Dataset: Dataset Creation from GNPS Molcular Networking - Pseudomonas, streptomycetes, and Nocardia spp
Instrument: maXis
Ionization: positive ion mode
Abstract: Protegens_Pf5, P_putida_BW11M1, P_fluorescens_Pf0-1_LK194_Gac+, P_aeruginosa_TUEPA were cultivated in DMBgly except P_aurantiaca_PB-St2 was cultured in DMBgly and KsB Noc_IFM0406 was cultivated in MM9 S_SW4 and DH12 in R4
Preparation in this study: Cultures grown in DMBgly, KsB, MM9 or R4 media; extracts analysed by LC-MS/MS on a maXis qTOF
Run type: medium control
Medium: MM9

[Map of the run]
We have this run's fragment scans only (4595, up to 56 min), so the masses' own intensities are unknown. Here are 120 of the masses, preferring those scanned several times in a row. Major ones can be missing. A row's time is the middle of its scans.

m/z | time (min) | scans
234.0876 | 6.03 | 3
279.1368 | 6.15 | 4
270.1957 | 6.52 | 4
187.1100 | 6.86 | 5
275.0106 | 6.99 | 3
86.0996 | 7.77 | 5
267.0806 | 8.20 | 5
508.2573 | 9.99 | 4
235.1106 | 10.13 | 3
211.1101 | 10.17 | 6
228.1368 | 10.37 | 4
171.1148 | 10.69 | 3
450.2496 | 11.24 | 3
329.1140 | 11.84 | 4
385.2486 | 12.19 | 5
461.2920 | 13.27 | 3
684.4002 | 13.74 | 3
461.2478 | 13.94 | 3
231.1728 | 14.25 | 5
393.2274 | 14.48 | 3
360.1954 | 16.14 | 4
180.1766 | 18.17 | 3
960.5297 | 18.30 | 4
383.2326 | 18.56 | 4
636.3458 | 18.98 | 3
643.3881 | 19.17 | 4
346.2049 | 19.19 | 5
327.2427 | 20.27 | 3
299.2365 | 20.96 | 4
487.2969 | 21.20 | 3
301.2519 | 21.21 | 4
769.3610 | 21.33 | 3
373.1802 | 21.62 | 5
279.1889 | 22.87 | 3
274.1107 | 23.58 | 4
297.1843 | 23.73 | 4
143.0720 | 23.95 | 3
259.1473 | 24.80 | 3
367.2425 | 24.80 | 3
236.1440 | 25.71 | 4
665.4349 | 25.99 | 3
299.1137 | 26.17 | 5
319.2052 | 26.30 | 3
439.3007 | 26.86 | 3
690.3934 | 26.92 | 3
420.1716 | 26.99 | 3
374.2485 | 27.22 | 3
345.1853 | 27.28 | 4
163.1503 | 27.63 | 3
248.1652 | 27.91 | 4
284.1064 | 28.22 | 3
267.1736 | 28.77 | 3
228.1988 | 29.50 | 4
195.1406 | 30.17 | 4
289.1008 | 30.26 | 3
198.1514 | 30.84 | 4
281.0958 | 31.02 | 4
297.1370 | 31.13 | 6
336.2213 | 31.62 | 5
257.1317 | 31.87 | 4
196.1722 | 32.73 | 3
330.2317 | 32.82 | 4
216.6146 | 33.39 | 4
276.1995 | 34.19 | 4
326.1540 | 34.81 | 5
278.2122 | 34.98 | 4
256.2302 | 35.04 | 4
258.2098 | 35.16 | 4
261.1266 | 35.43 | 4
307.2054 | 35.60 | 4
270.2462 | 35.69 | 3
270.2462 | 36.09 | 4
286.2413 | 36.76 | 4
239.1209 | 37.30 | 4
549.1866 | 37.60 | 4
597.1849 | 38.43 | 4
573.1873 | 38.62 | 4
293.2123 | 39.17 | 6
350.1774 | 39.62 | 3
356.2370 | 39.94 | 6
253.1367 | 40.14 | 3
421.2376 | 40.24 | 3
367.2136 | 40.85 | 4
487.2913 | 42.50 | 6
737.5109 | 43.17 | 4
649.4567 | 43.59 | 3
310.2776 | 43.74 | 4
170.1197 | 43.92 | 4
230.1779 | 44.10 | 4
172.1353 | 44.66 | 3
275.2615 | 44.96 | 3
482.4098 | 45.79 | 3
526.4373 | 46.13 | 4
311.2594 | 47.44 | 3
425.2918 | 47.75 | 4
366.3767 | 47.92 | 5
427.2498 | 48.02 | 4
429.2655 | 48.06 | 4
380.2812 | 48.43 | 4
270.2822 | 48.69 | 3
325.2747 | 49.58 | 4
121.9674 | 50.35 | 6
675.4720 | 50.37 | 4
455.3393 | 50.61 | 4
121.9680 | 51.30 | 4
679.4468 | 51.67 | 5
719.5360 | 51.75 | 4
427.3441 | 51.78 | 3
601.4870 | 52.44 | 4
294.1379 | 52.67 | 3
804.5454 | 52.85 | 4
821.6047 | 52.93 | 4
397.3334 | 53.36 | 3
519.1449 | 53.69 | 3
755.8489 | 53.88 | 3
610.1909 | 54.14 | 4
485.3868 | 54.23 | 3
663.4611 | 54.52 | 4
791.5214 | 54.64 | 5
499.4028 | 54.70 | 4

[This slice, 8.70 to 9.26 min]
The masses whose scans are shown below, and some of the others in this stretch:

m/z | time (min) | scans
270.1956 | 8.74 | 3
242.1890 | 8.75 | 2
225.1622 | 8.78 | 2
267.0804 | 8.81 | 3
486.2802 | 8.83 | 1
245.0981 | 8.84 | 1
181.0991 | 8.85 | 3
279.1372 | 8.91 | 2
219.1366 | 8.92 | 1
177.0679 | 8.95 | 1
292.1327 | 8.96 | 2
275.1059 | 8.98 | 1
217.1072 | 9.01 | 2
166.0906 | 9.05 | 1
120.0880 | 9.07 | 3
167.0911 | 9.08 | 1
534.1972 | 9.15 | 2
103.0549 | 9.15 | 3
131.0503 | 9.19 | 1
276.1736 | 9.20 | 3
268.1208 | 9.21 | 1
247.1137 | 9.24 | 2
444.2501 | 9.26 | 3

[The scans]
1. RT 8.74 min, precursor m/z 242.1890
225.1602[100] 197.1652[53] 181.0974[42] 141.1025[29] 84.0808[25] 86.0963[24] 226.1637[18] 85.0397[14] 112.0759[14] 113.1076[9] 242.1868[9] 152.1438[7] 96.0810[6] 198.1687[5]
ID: Ion C12H24N3O2+, likely [M+H]+ of C12H23N3O2; structure open.
Candidates for C12H23N3O2 [M+H]+, with the chance of each: 3-(4-aminobutyl)-6-(2-methylpropyl)piperazine-2,5-dione, CC(C)CC1NC(=O)C(CCCCN)NC1=O 23%; 3-(4-aminobutyl)-6-[(2S)-butan-2-yl]piperazine-2,5-dione, CCC(C)C1NC(=O)C(CCCCN)NC1=O (in silico) 10%; none of these 67%
Assigned peaks: 84.0808 C5H10N+ (C7H14N2O2 lost); 85.0397 C3H5N2O+ (C9H19NO lost); 86.0963 C5H12N+ (C7H12N2O2 lost); 96.0810 C6H10N+ (C6H14N2O2 lost); 112.0759 C6H10NO+ (C6H14N2O lost); 113.1076 C6H13N2+ (C6H11NO2 lost); 141.1025 C7H13N2O+ (C5H11NO lost); 152.1438 C10H18N+ (C2H6N2O2 lost); 197.1652 C11H21N2O+ (CH3NO lost); 225.1602 C12H21N2O2+ (NH3 lost); 242.1868 precursor

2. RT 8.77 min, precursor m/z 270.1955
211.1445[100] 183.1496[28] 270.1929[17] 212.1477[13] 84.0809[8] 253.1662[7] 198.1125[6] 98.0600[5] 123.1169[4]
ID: [M+H]+ of C12H23N5O2; a weak lead is cyclo(L-Leu-Arg), CC(C)CC1NC(=O)C(CCCNC(=N)N)NC1=O or something close to it.
Candidates for C12H23N5O2 [M+H]+, with the chance of each: cyclo(L-Leu-Arg), CC(C)CC1NC(=O)C(CCCNC(=N)N)NC1=O 44%; CCC(C)C1NC(=O)C(CCCNC(=N)N)NC1=O (in silico) 7%; none of these 49%
Assigned peaks: 84.0809 C5H10N+ (C7H14N4O2 lost); 98.0600 C5H8NO+ (C7H16N4O lost); 123.1169 C9H15+ (C3H9N5O2 lost); 183.1496 C10H19N2O+ (C2H5N3O lost); 211.1445 C11H19N2O2+ (CH5N3 lost); 253.1662 C12H21N4O2+ (NH3 lost); 270.1929 precursor

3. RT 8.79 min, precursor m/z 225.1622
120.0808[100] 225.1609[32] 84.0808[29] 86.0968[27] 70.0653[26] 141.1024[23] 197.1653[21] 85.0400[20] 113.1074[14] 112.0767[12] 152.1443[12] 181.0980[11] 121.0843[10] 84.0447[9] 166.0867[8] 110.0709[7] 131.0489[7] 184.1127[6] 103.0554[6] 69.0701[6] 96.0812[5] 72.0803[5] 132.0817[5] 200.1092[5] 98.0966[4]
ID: Comes out with scan 1, and the two masses fit one molecule, C12H23N3O2, as [M+H]+ there and [M+H-NH3]+ here. So this ion is probably C12H21N2O2+.
Assigned peaks: 69.0701 C5H9+ (C7H12N2O2 lost); 70.0653 C4H8N+ (C8H13NO2 lost); 72.0803 C4H10N+ (C8H11NO2 lost); 84.0447 C4H6NO+ (C8H15NO lost); 84.0808 C5H10N+ (C7H11NO2 lost); 85.0400 C3H5N2O+ (C9H16O lost); 86.0968 C5H12N+ (C7H9NO2 lost); 96.0812 C6H10N+ (C6H11NO2 lost); 98.0966 C6H12N+ (C6H9NO2 lost); 112.0767 C6H10NO+ (C6H11NO lost); 113.1074 C6H13N2+ (C6H8O2 lost); 120.0808 C8H10N+ (C4H11NO2 lost); 132.0817 C9H10N+; 141.1024 C7H13N2O+ (C5H8O lost); 152.1443 C10H18N+ (C2H3NO2 lost); 166.0867 C9H12NO2+ (C3H9N lost); 181.0980 C9H13N2O2+ (C3H8 lost); 197.1653 C11H21N2O+ (CO lost); 225.1609 precursor

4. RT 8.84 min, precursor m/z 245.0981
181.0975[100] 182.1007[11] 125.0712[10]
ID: Ion C10H17N2O3S+, likely [M+H]+ of C10H16N2O3S; structure open. Class: Carboxylic acids and derivatives.
Candidates for C10H16N2O3S [M+H]+, with the chance of each: Cyclo(L-Pro-OMet), C[S+]([O-])CCC1NC(=O)C2CCCN2C1=O 37%; none of these 63%
Assigned peaks: 125.0712 C6H9N2O+ (C4H8O2S lost); 181.0975 C9H13N2O2+ (CH4OS lost)

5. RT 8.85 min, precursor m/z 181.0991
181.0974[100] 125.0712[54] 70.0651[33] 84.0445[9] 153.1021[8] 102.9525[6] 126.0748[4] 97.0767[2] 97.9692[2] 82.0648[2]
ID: Ion formula C9H13N2O2+; adduct and structure open.
Assigned peaks: 70.0651 C4H8N+ (C5H5NO2 lost); 82.0648 C5H8N+ (C4H5NO2 lost); 84.0445 C4H6NO+ (C5H7NO lost); 97.0767 C5H9N2+ (C4H4O2 lost); 125.0712 C6H9N2O+ (C3H4O lost); 153.1021 C8H13N2O+ (CO lost); 181.0974 precursor

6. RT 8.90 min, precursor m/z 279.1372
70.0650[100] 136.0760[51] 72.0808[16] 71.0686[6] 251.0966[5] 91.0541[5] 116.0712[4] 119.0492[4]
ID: Ion C14H19N2O4+, likely [M+H]+ of C14H18N2O4; structure open. Class: Carboxylic acids and derivatives.
Assigned peaks: 70.0650 C4H8N+; 72.0808 C4H10N+; 91.0541 C7H7+ (C7H12N2O4 lost); 116.0712 C5H10NO2+ (C9H9NO2 lost); 119.0492 C8H7O+ (C6H12N2O3 lost); 136.0760 C8H10NO+ (C6H9NO3 lost)

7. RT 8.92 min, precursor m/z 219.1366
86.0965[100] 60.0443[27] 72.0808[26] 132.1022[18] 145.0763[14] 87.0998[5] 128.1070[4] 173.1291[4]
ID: Ion C9H19N2O4+, likely [M+H]+ of C9H18N2O4; structure open. Class: Carboxylic acids and derivatives.
Assigned peaks: 60.0443 C2H6NO+ (C7H13NO3 lost); 72.0808 C4H10N+ (C5H9NO4 lost); 86.0965 C5H12N+ (C4H7NO4 lost); 128.1070 C7H14NO+ (C2H5NO3 lost); 132.1022 C6H14NO2+ (C3H5NO2 lost); 173.1291 C8H17N2O2+ (CH2O2 lost)

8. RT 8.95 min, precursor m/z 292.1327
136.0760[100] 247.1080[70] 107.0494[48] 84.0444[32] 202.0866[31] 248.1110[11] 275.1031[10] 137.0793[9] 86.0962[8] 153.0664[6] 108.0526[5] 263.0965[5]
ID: Ion formula C14H18N3O4+; adduct and structure open. Class: Carboxylic acids and derivatives.
Candidates for C14H17N3O4 [M+H]+, with the chance of each: NC(=O)CCC1NC(=O)C(Cc2ccc(O)cc2)NC1=O (in silico) 12%; none of these 88%
Assigned peaks: 84.0444 C4H6NO+; 86.0962 C5H12N+; 107.0494 C7H7O+ (C7H11N3O3 lost); 136.0760 C8H10NO+ (C6H8N2O3 lost); 153.0664 C7H9N2O2+ (C7H9NO2 lost); 202.0866 C12H12NO2+ (C2H6N2O2 lost); 247.1080 C13H15N2O3+ (CH3NO lost); 275.1031 C14H15N2O4+ (NH3 lost)

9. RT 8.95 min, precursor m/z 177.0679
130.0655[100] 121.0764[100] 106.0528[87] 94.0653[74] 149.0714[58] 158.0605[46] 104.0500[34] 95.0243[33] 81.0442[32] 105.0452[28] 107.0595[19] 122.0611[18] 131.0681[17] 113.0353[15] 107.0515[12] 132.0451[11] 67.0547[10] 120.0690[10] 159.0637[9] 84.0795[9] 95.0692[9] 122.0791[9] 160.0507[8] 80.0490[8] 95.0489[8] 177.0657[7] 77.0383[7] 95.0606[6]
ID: Best ion formula, uncertain: C9H9N2O2+.
Assigned peaks: 67.0547 C5H7+ (C4H2N2O2 lost); 77.0383 C6H5+ (C3H4N2O2 lost); 80.0490 C5H6N+ (C4H3NO2 lost); 81.0442 C4H5N2+ (C5H4O2 lost); 94.0653 C6H8N+ (C3HNO2 lost); 95.0243 C4H3N2O+ (C5H6O lost); 95.0489 C6H7O+ (C3H2N2O lost); 95.0606 C5H7N2+ (C4H2O2 lost); 104.0500 C7H6N+ (C2H3NO2 lost); 105.0452 C6H5N2+ (C3H4O2 lost); 106.0528 C6H6N2+•; 107.0595 C6H7N2+ (C3H2O2 lost); 113.0353 C4H5N2O2+ (C5H4 lost); 121.0764 C7H9N2+ (C2O2 lost); 122.0611 C7H8NO+ (C2HNO lost); 132.0451 C8H6NO+ (CH3NO lost); 149.0714 C8H9N2O+ (CO lost); 177.0657 precursor

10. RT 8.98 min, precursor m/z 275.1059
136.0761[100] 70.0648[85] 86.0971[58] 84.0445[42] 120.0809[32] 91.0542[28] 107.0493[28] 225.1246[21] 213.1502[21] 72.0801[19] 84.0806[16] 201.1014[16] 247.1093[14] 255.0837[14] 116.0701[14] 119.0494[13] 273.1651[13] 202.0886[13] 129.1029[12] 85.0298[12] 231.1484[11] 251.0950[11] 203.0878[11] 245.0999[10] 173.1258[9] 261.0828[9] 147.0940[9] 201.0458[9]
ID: Best ion formula, uncertain: C14H15N2O4+. Another ion of the same compound would help confirm this.
Assigned peaks: 70.0648 C4H8N+; 72.0801 C4H10N+; 84.0445 C4H6NO+ (C10H9NO3 lost); 84.0806 C5H10N+ (C9H5NO4 lost); 91.0542 C7H7+ (C7H8N2O4 lost); 107.0493 C7H7O+ (C7H8N2O3 lost); 116.0701 C5H10NO2+ (C9H5NO2 lost); 119.0494 C8H7O+ (C6H8N2O3 lost); 120.0809 C8H10N+ (C6H5NO4 lost); 136.0761 C8H10NO+ (C6H5NO3 lost)

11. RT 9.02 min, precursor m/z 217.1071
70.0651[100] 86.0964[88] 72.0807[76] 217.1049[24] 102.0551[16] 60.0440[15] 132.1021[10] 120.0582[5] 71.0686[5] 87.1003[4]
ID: Small ions: 86.0964 C5H12N+, 72.0807 C4H10N+, 70.0651 C4H8N+, 60.0440 C2H6NO+. Possible markers: 86.0964 (leucine or isoleucine immonium), 70.0651 (proline immonium). No confident formula. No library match.

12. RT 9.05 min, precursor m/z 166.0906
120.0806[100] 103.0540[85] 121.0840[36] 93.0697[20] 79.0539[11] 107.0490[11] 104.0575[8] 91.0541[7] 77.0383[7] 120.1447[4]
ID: No confident formula. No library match.

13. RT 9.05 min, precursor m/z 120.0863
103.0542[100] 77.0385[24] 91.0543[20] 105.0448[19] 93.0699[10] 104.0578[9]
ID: No confident formula. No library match.

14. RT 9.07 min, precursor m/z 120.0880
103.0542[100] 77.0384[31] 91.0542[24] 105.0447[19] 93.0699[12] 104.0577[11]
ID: No confident formula. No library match.

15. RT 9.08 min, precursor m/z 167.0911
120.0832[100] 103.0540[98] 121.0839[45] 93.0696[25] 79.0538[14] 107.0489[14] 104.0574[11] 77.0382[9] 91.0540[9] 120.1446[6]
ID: Ion formula C9H12NO2+; adduct and structure open. What was isolated is the M+1 isotope of that ion.

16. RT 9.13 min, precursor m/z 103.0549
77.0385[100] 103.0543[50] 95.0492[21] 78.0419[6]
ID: Ion formula C8H7+; adduct and structure open.
Assigned peaks: 77.0385 C6H5+ (C2H2 lost); 103.0543 precursor

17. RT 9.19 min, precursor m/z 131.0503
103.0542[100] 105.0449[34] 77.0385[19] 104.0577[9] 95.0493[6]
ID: Ion formula C9H7O+; adduct and structure open.
Assigned peaks: 77.0385 C6H5+ (C3H2O lost); 103.0542 C8H7+ (CO lost)

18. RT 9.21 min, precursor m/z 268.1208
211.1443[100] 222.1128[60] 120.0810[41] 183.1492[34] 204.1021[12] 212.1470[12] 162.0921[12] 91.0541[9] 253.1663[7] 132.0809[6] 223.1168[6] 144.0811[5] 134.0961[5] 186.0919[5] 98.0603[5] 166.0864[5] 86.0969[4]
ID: Best ion formula, uncertain: C13H18NO5+. Some main peaks are unassigned, so the spectrum may be mixed.

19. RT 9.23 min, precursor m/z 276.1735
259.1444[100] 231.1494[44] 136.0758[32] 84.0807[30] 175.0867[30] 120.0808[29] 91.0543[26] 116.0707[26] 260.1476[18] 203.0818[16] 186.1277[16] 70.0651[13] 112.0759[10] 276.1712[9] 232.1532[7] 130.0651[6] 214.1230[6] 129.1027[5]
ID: Ion formula C15H22N3O2+; adduct and structure open.
Assigned peaks: 70.0651 C4H8N+; 84.0807 C5H10N+ (C10H12N2O2 lost); 91.0543 C7H7+ (C8H15N3O2 lost); 112.0759 C6H10NO+ (C9H12N2O lost); 116.0707 C5H10NO2+ (C10H12N2 lost); 120.0808 C8H10N+ (C7H12N2O2 lost); 129.1027 C6H13N2O+ (C9H9NO lost); 130.0651 C9H8N+ (C6H14N2O2 lost); 136.0758 C8H10NO+ (C7H12N2O lost); 175.0867 C10H11N2O+ (C5H11NO lost); 186.1277 C13H16N+ (C2H6N2O2 lost); 203.0818 C11H11N2O2+ (C4H11N lost); 214.1230 C14H16NO+ (CH6N2O lost); 231.1494 C14H19N2O+ (CH3NO lost); 259.1444 C15H19N2O2+ (NH3 lost); 276.1712 precursor

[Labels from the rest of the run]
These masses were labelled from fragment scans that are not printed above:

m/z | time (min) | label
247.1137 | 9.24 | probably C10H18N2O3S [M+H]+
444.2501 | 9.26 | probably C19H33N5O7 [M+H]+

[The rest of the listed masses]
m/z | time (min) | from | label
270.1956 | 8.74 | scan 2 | tentatively cyclo(L-Leu-Arg) or an isomer, C12H23N5O2 [M+H]+
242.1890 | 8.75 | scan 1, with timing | probably [M+NH4]+ of the molecule that gives 225.1622 (C12H20N2O2)
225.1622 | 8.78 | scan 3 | probably C12H20N2O2 [M+H]+
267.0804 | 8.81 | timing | probably [M+Na]+ of the molecule that gives 245.0981 (C10H16N2O3S)
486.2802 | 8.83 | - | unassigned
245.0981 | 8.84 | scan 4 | probably C10H16N2O3S [M+H]+
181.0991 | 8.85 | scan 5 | C9H13N2O2+
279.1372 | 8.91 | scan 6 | probably C14H18N2O4 [M+H]+
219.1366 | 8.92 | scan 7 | probably C9H18N2O4 [M+H]+
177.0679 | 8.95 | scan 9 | tentatively C9H9N2O2+
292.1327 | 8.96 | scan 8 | C14H18N3O4+
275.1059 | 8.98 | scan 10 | tentatively C14H15N2O4+
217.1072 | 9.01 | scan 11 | unassigned
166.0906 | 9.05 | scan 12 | unassigned
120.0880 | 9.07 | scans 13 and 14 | unassigned
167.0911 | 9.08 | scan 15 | perhaps an isotope peak of C9H12NO2+
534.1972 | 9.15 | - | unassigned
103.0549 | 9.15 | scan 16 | C8H7+
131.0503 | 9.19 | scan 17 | C9H7O+
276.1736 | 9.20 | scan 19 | C15H22N3O2+
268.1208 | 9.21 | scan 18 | tentatively C13H18NO5+ (the spectrum may be mixed)

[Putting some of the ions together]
- At 8.78 min, 2 masses probably come from one molecule, C12H20N2O2: 225.1622 [M+H]+ and 242.1890 [M+NH4]+.
- At 8.84 min, 2 masses probably come from one molecule, C10H16N2O3S: 245.0981 [M+H]+ and 267.0804 [M+Na]+.